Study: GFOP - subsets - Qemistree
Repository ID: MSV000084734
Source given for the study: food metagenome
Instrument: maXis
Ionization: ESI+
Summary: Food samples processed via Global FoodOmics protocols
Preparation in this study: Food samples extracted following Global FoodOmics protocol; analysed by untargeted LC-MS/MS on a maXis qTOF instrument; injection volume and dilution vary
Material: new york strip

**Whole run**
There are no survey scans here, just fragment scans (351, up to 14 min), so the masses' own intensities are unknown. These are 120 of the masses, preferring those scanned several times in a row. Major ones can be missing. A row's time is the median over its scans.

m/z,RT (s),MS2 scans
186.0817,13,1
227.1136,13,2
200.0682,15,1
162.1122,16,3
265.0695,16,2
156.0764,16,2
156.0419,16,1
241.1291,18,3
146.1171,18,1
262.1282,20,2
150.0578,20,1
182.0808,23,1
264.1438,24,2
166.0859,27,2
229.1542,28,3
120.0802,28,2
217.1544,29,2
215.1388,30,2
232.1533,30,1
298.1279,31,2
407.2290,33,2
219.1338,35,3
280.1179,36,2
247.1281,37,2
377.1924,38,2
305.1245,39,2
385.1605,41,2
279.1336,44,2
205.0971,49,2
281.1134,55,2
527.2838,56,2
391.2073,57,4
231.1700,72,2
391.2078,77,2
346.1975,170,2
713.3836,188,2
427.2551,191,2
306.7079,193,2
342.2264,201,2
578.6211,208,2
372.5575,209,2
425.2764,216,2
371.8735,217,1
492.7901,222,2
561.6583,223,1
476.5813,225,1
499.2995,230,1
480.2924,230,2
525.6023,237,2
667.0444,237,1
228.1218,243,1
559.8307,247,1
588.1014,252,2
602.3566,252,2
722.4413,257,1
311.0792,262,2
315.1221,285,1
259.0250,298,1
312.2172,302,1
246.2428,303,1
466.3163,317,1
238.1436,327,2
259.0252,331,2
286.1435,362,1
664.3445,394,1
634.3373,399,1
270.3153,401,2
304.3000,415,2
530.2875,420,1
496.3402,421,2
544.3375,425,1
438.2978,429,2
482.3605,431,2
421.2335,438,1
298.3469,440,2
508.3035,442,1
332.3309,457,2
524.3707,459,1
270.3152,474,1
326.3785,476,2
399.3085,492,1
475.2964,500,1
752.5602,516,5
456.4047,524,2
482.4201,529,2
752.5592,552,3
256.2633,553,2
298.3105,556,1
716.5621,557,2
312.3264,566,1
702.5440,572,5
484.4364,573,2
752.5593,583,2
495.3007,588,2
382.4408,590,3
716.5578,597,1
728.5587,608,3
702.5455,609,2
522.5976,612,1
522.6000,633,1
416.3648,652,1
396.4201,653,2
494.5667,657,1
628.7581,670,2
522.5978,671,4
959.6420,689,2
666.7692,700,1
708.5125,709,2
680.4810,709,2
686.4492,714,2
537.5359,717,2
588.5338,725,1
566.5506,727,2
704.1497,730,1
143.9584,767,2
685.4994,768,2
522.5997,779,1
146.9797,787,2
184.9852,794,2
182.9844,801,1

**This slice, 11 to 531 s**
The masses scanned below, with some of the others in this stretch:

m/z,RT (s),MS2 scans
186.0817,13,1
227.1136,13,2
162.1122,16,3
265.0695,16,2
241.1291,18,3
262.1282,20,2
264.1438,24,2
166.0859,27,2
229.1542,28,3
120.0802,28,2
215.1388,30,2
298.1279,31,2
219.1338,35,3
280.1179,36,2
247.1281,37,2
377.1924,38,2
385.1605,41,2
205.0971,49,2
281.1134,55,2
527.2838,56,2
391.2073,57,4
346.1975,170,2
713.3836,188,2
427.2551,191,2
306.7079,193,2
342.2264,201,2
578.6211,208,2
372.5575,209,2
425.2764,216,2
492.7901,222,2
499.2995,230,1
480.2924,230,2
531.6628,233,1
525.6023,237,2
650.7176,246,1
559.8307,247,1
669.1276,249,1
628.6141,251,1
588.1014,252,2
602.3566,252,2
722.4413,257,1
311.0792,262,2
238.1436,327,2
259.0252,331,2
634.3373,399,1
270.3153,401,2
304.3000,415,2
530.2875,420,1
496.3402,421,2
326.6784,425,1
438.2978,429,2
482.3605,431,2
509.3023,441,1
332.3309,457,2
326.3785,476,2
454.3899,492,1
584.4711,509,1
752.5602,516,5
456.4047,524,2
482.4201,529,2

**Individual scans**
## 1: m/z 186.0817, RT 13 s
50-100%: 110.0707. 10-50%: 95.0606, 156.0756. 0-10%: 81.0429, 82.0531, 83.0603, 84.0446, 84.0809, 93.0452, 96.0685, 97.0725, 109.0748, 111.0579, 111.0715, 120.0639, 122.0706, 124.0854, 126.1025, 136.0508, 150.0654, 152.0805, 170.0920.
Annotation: Fragments with one fitting formula: 95.0606 C5H7N2+, 83.0603 C4H7N2+. Ranked ion formulas (unconfirmed): C6H12N5S+ 0.29.

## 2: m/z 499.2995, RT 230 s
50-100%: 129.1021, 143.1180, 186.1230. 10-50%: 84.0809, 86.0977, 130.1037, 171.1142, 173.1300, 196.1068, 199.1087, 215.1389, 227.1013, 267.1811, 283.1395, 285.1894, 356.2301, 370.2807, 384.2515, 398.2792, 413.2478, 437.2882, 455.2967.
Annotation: Fragments with one fitting formula: 143.1180 C7H15N2O+, 84.0809 C5H10N+.

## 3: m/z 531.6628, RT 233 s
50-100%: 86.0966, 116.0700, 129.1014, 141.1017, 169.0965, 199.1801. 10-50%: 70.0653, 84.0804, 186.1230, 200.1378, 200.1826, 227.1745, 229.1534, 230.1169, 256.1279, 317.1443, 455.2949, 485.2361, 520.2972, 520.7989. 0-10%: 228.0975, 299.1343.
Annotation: Fragments with one fitting formula: 116.0700 C5H10NO2+, 86.0966 C5H12N+, 84.0804 C5H10N+, 70.0653 C4H8N+.

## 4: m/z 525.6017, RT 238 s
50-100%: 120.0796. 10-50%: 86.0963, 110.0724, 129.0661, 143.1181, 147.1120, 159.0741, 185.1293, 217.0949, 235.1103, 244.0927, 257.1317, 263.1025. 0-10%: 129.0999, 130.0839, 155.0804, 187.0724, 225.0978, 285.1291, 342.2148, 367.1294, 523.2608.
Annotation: Fragments with one fitting formula: 147.1120 C6H15N2O2+, 143.1181 C7H15N2O+, 86.0963 C5H12N+.

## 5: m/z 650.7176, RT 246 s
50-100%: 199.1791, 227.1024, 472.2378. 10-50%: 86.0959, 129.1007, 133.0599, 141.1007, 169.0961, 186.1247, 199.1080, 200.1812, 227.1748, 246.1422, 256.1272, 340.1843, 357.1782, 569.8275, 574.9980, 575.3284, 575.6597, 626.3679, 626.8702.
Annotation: Fragments with one fitting formula: 86.0959 C5H12N+.

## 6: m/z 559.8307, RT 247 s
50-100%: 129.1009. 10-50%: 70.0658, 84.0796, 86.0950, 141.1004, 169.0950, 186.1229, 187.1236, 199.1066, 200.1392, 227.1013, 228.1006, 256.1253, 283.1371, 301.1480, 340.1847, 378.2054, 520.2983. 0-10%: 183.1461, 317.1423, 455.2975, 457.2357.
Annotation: Fragments with one fitting formula: 84.0796 C5H10N+, 70.0658 C4H8N+.

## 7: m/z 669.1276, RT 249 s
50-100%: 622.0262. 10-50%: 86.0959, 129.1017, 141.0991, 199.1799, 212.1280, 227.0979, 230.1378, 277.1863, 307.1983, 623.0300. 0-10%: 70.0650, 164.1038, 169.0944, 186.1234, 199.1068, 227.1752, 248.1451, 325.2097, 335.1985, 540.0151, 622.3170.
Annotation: Fragments with one fitting formula: 86.0959 C5H12N+, 70.0650 C4H8N+.

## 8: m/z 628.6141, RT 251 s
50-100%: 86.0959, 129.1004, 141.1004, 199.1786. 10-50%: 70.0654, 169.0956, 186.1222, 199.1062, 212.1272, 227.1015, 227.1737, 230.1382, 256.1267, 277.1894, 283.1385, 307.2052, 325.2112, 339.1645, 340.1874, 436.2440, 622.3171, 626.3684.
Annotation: Fragments with one fitting formula: 86.0959 C5H12N+, 70.0654 C4H8N+.

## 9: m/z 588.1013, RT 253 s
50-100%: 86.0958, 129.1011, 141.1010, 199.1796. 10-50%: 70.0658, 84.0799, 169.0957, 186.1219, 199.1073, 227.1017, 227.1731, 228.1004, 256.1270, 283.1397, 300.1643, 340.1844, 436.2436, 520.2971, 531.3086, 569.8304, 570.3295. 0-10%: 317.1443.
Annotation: Fragments with one fitting formula: 86.0958 C5H12N+, 84.0799 C5H10N+, 70.0658 C4H8N+.

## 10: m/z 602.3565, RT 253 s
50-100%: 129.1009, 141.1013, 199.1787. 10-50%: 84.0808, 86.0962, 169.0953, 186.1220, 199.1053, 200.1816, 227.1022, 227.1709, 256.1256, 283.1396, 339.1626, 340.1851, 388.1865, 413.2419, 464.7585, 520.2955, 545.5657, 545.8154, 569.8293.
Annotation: Fragments with one fitting formula: 86.0962 C5H12N+, 84.0808 C5H10N+.

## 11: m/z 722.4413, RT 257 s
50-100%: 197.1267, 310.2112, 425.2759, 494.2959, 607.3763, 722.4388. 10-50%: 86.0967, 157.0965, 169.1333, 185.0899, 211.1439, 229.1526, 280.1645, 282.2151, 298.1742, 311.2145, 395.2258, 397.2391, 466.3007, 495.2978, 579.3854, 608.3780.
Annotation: Ion C35H60N7O9+, likely [M+H]+ of C35H59N7O9; structure open. (p = 0.89).
Assigned peaks:
- 86.0967 C5H12N+
- 157.0965 C7H13N2O2+
- 169.1333 C9H17N2O+
- 185.0899 C6H11N5O2+•
- 211.1439 C11H19N2O2+
- 280.1645 C14H22N3O3+
- 298.1742 C14H24N3O4+
- 310.2112 C16H28N3O3+
- 494.2959 C24H40N5O6+
- 607.3763 C30H51N6O7+
- 722.4388 C35H60N7O9+ precursor

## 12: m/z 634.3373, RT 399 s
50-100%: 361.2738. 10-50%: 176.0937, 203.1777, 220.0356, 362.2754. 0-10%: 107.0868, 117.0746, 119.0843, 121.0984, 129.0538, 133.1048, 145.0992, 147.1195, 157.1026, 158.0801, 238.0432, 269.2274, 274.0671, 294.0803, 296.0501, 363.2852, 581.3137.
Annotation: Tentative composition C30H53NO11P+. (p = 0.54).
Assigned peaks:
- 119.0843 C9H11+
- 158.0801 C7H12NO3+
- 203.1777 C15H23+
- 220.0356 C7H11NO5P+
- 361.2738 C23H37O3+

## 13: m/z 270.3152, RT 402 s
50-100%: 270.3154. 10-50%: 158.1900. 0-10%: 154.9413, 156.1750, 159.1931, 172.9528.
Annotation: [M]+ of C18H40N, probably Dimethyldioctylammonium, CCCCCCCC[N+](C)(C)CCCCCCCC. (p = 0.83).
Ranked candidates for C18H40N [M]+:
- Dimethyldioctylammonium, CCCCCCCC[N+](C)(C)CCCCCCCC: 0.83
- other: 0.17
Assigned peaks:
- 156.1750 C10H22N+
- 158.1900 C10H24N+
- 270.3154 C18H40N+ precursor

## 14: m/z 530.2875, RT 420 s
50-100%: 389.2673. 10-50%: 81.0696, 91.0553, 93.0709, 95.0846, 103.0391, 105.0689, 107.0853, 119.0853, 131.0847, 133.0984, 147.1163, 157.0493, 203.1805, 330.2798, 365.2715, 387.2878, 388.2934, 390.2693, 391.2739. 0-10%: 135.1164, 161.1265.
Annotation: Tentative composition C26H45NO8P+. (p = 0.77).
Assigned peaks:
- 81.0696 C6H9+
- 95.0846 C7H11+
- 103.0391 C4H7O3+
- 105.0689 C8H9+
- 107.0853 C8H11+
- 119.0853 C9H11+
- 131.0847 C10H11+
- 135.1164 C10H15+
- 147.1163 C11H15+
- 157.0493 C7H9O4+
- 330.2798 C22H36NO+
- 365.2715 C25H35NO+•
- 387.2878 C25H39O3+
- 389.2673 C24H37O4+

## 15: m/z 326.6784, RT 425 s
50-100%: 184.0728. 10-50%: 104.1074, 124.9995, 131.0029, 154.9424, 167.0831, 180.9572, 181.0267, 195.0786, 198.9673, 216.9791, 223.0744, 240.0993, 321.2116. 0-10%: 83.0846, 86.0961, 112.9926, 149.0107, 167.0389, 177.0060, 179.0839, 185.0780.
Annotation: Fragments with one fitting formula: 104.1074 C5H14NO+, 86.0961 C5H12N+, 83.0846 C6H11+.

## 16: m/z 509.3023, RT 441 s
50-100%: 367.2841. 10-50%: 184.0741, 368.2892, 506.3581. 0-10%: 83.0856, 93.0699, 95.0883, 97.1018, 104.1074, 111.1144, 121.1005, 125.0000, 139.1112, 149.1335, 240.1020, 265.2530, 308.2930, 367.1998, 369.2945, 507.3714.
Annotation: Tentative composition C24H47NO8P+. The selected precursor is its M+1 isotope peak. (p = 0.69)

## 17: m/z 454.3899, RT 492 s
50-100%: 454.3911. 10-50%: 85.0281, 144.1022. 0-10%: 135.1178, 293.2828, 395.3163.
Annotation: Lipid: CAR 20:1 (C27H51NO4, [M+H]+).
Assigned peaks:
- 85.0281 C4H5O2+
- 144.1022 C7H14NO2+
- 293.2828 C20H37O+
- 395.3163 C24H43O4+ (C3H9N lost)
- 454.3911 C27H52NO4+ precursor

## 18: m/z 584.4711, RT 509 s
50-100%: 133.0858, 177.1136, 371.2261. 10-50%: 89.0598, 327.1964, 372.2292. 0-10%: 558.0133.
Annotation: Ion formula C30H66NO9+; adduct and structure open. (p = 0.97).
Assigned peaks:
- 89.0598 C4H9O2+
- 133.0858 C6H13O3+
- 177.1136 C11H15NO+•
- 371.2261 C16H35O9+

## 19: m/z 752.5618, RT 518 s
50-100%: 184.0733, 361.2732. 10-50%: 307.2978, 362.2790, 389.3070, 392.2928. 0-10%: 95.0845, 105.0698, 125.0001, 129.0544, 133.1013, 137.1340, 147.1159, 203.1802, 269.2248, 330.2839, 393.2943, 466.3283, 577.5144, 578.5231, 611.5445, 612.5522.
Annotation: Ion formula C43H79NO7P+; adduct and structure open. (p = 0.98). Likely class: Glycerophospholipids.
Assigned peaks:
- 129.0544 C6H9O3+
- 133.1013 C10H13+
- 147.1159 C11H15+
- 184.0733 C5H15NO4P+
- 269.2248 C20H29+
- 307.2978 C21H39O+
- 361.2732 C23H37O3+
- 389.3070 C28H39N+•
- 577.5144 C37H69O4+

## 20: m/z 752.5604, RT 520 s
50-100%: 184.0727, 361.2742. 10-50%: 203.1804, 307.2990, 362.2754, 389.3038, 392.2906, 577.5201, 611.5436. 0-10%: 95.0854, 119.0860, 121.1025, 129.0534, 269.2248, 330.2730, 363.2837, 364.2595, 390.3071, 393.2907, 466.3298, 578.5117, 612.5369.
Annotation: Ion formula C43H79NO7P+; adduct and structure open. (p = 0.99). Likely class: Glycerophospholipids.
Assigned peaks:
- 95.0854 C7H11+
- 119.0860 C9H11+
- 129.0534 C6H9O3+
- 184.0727 C5H15NO4P+
- 269.2248 C20H29+
- 307.2990 C21H39O+
- 361.2742 C23H37O3+
- 364.2595 C18H39NO4P+
- 389.3038 C25H41O3+
- 392.2906 C20H43NO4P+
- 466.3298 C23H49NO6P+
- 578.5117 C36H68NO4+

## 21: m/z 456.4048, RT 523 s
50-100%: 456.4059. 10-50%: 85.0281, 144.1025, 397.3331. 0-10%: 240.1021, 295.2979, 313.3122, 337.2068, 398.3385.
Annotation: Lipid: CAR 20:0 (C27H53NO4, [M+H]+).
Assigned peaks:
- 85.0281 C4H5O2+
- 144.1025 C7H14NO2+
- 295.2979 C20H39O+
- 456.4059 C27H54NO4+ precursor

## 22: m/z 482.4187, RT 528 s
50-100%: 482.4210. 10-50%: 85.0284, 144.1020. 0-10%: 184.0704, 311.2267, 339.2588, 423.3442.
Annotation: Fragments are those of a acylcarnitine. Mass fits CAR 22:1, C29H55NO4, as [M+H]+.
Assigned peaks:
- 85.0284 C4H5O2+
- 144.1020 C7H14NO2+
- 423.3442 C26H47O4+ (C3H9N lost)
- 482.4210 C29H56NO4+ precursor

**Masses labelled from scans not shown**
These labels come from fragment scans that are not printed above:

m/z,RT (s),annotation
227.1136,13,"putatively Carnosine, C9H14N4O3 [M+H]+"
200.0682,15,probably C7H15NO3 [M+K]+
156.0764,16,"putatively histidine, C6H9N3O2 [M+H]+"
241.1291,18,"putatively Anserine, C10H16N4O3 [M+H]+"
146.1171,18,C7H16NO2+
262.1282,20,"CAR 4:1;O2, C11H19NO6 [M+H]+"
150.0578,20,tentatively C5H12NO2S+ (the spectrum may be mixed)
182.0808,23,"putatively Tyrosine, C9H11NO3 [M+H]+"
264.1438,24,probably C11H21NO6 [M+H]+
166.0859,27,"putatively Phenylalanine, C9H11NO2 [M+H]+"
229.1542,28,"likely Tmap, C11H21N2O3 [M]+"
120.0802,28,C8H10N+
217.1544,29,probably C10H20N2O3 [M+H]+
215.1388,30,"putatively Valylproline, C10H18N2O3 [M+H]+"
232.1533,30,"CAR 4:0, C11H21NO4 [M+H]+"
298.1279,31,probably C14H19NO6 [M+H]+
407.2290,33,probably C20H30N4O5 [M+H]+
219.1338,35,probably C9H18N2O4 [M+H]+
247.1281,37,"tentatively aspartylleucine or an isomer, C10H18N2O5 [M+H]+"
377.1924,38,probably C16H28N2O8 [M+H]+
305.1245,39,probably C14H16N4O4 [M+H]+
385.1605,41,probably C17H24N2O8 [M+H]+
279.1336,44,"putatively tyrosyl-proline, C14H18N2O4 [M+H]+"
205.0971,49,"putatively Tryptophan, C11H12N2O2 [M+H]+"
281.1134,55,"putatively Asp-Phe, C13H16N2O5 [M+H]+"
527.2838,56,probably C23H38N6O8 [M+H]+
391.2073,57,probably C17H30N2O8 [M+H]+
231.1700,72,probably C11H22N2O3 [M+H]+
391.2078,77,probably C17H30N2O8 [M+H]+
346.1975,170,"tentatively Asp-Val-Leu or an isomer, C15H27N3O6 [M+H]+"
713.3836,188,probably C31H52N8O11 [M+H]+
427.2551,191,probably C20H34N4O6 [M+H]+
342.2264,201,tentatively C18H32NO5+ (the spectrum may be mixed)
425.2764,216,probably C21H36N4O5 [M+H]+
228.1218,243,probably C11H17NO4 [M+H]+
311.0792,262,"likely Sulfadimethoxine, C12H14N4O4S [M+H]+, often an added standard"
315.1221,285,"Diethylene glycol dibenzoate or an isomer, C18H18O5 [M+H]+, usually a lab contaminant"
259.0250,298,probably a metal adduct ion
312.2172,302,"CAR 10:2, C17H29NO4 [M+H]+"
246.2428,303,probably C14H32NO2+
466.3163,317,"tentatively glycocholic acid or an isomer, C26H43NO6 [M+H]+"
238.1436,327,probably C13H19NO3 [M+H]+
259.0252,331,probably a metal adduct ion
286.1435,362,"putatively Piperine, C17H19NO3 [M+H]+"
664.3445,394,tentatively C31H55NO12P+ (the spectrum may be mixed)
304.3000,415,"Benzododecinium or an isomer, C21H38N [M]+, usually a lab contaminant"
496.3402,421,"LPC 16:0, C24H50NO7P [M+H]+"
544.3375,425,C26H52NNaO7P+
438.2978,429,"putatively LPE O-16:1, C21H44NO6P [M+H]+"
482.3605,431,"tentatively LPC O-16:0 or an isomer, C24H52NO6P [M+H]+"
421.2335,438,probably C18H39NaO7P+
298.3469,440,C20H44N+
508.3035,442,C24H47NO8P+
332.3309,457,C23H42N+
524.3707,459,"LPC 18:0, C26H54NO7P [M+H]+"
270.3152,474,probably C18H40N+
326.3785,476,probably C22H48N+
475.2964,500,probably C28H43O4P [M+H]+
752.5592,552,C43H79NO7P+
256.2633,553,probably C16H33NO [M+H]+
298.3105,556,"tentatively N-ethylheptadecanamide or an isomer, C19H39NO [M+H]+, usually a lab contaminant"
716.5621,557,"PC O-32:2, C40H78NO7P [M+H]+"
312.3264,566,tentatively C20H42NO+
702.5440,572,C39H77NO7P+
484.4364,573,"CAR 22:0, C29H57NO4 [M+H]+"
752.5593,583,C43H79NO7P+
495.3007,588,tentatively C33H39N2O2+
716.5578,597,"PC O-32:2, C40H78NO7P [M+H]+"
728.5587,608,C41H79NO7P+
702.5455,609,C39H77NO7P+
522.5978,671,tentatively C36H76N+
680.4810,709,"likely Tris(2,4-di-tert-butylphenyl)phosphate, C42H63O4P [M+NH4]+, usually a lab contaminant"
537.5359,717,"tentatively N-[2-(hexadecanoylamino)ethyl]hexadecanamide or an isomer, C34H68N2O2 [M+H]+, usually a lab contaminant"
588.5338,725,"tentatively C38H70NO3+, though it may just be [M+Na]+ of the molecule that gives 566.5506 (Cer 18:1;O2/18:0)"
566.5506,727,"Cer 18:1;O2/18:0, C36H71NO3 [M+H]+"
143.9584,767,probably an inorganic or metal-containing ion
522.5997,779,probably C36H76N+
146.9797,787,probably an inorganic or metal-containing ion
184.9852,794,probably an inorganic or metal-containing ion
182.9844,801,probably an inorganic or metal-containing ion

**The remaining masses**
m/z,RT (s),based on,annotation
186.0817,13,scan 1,unlabelled
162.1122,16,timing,probably [M+H]+ of the molecule that gives 200.0682 (C7H15NO3)
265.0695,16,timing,probably [M+K]+ of the molecule that gives 227.1136 (putatively Carnosine)
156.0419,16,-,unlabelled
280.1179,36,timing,probably [M+H-H2O]+ of the molecule that gives 298.1279 (C14H19NO6)
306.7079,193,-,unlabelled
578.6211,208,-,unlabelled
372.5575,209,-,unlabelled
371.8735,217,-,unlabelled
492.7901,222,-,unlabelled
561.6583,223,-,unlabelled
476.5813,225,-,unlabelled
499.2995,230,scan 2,unlabelled
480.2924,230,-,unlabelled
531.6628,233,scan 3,unlabelled
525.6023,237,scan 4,unlabelled
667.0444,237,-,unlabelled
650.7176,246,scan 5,unlabelled
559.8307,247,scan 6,unlabelled
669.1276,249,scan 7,unlabelled
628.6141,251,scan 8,unlabelled
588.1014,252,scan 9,unlabelled
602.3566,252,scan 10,unlabelled
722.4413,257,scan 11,probably C35H59N7O9 [M+H]+
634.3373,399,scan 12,tentatively C30H53NO11P+
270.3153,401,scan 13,"likely Dimethyldioctylammonium, C18H40N [M]+, usually a lab contaminant"
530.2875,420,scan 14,tentatively C26H45NO8P+
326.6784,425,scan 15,unlabelled
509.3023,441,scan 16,perhaps an isotope peak of C24H47NO8P+
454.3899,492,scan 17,"CAR 20:1, C27H51NO4 [M+H]+"
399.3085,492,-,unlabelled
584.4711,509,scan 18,C30H66NO9+
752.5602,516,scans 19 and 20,C43H79NO7P+
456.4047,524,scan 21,"CAR 20:0, C27H53NO4 [M+H]+"
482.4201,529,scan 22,"CAR 22:1, C29H55NO4 [M+H]+"
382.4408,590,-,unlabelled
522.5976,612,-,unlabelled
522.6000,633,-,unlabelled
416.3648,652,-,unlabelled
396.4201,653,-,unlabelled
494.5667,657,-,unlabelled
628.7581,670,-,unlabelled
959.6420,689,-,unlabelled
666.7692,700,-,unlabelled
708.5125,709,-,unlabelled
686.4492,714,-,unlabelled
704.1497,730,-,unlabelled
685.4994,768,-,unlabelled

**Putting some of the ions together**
- At 13 s, 2 masses probably come from one molecule, putatively Carnosine (C9H14N4O3): 227.1136 [M+H]+ and 265.0695 [M+K]+.
- At 15 s, 2 masses probably come from one molecule, C7H15NO3: 200.0682 [M+K]+ and 162.1122 [M+H]+.
- At 31 s, 2 masses probably come from one molecule, C14H19NO6: 298.1279 [M+H]+ and 280.1179 [M+H-H2O]+.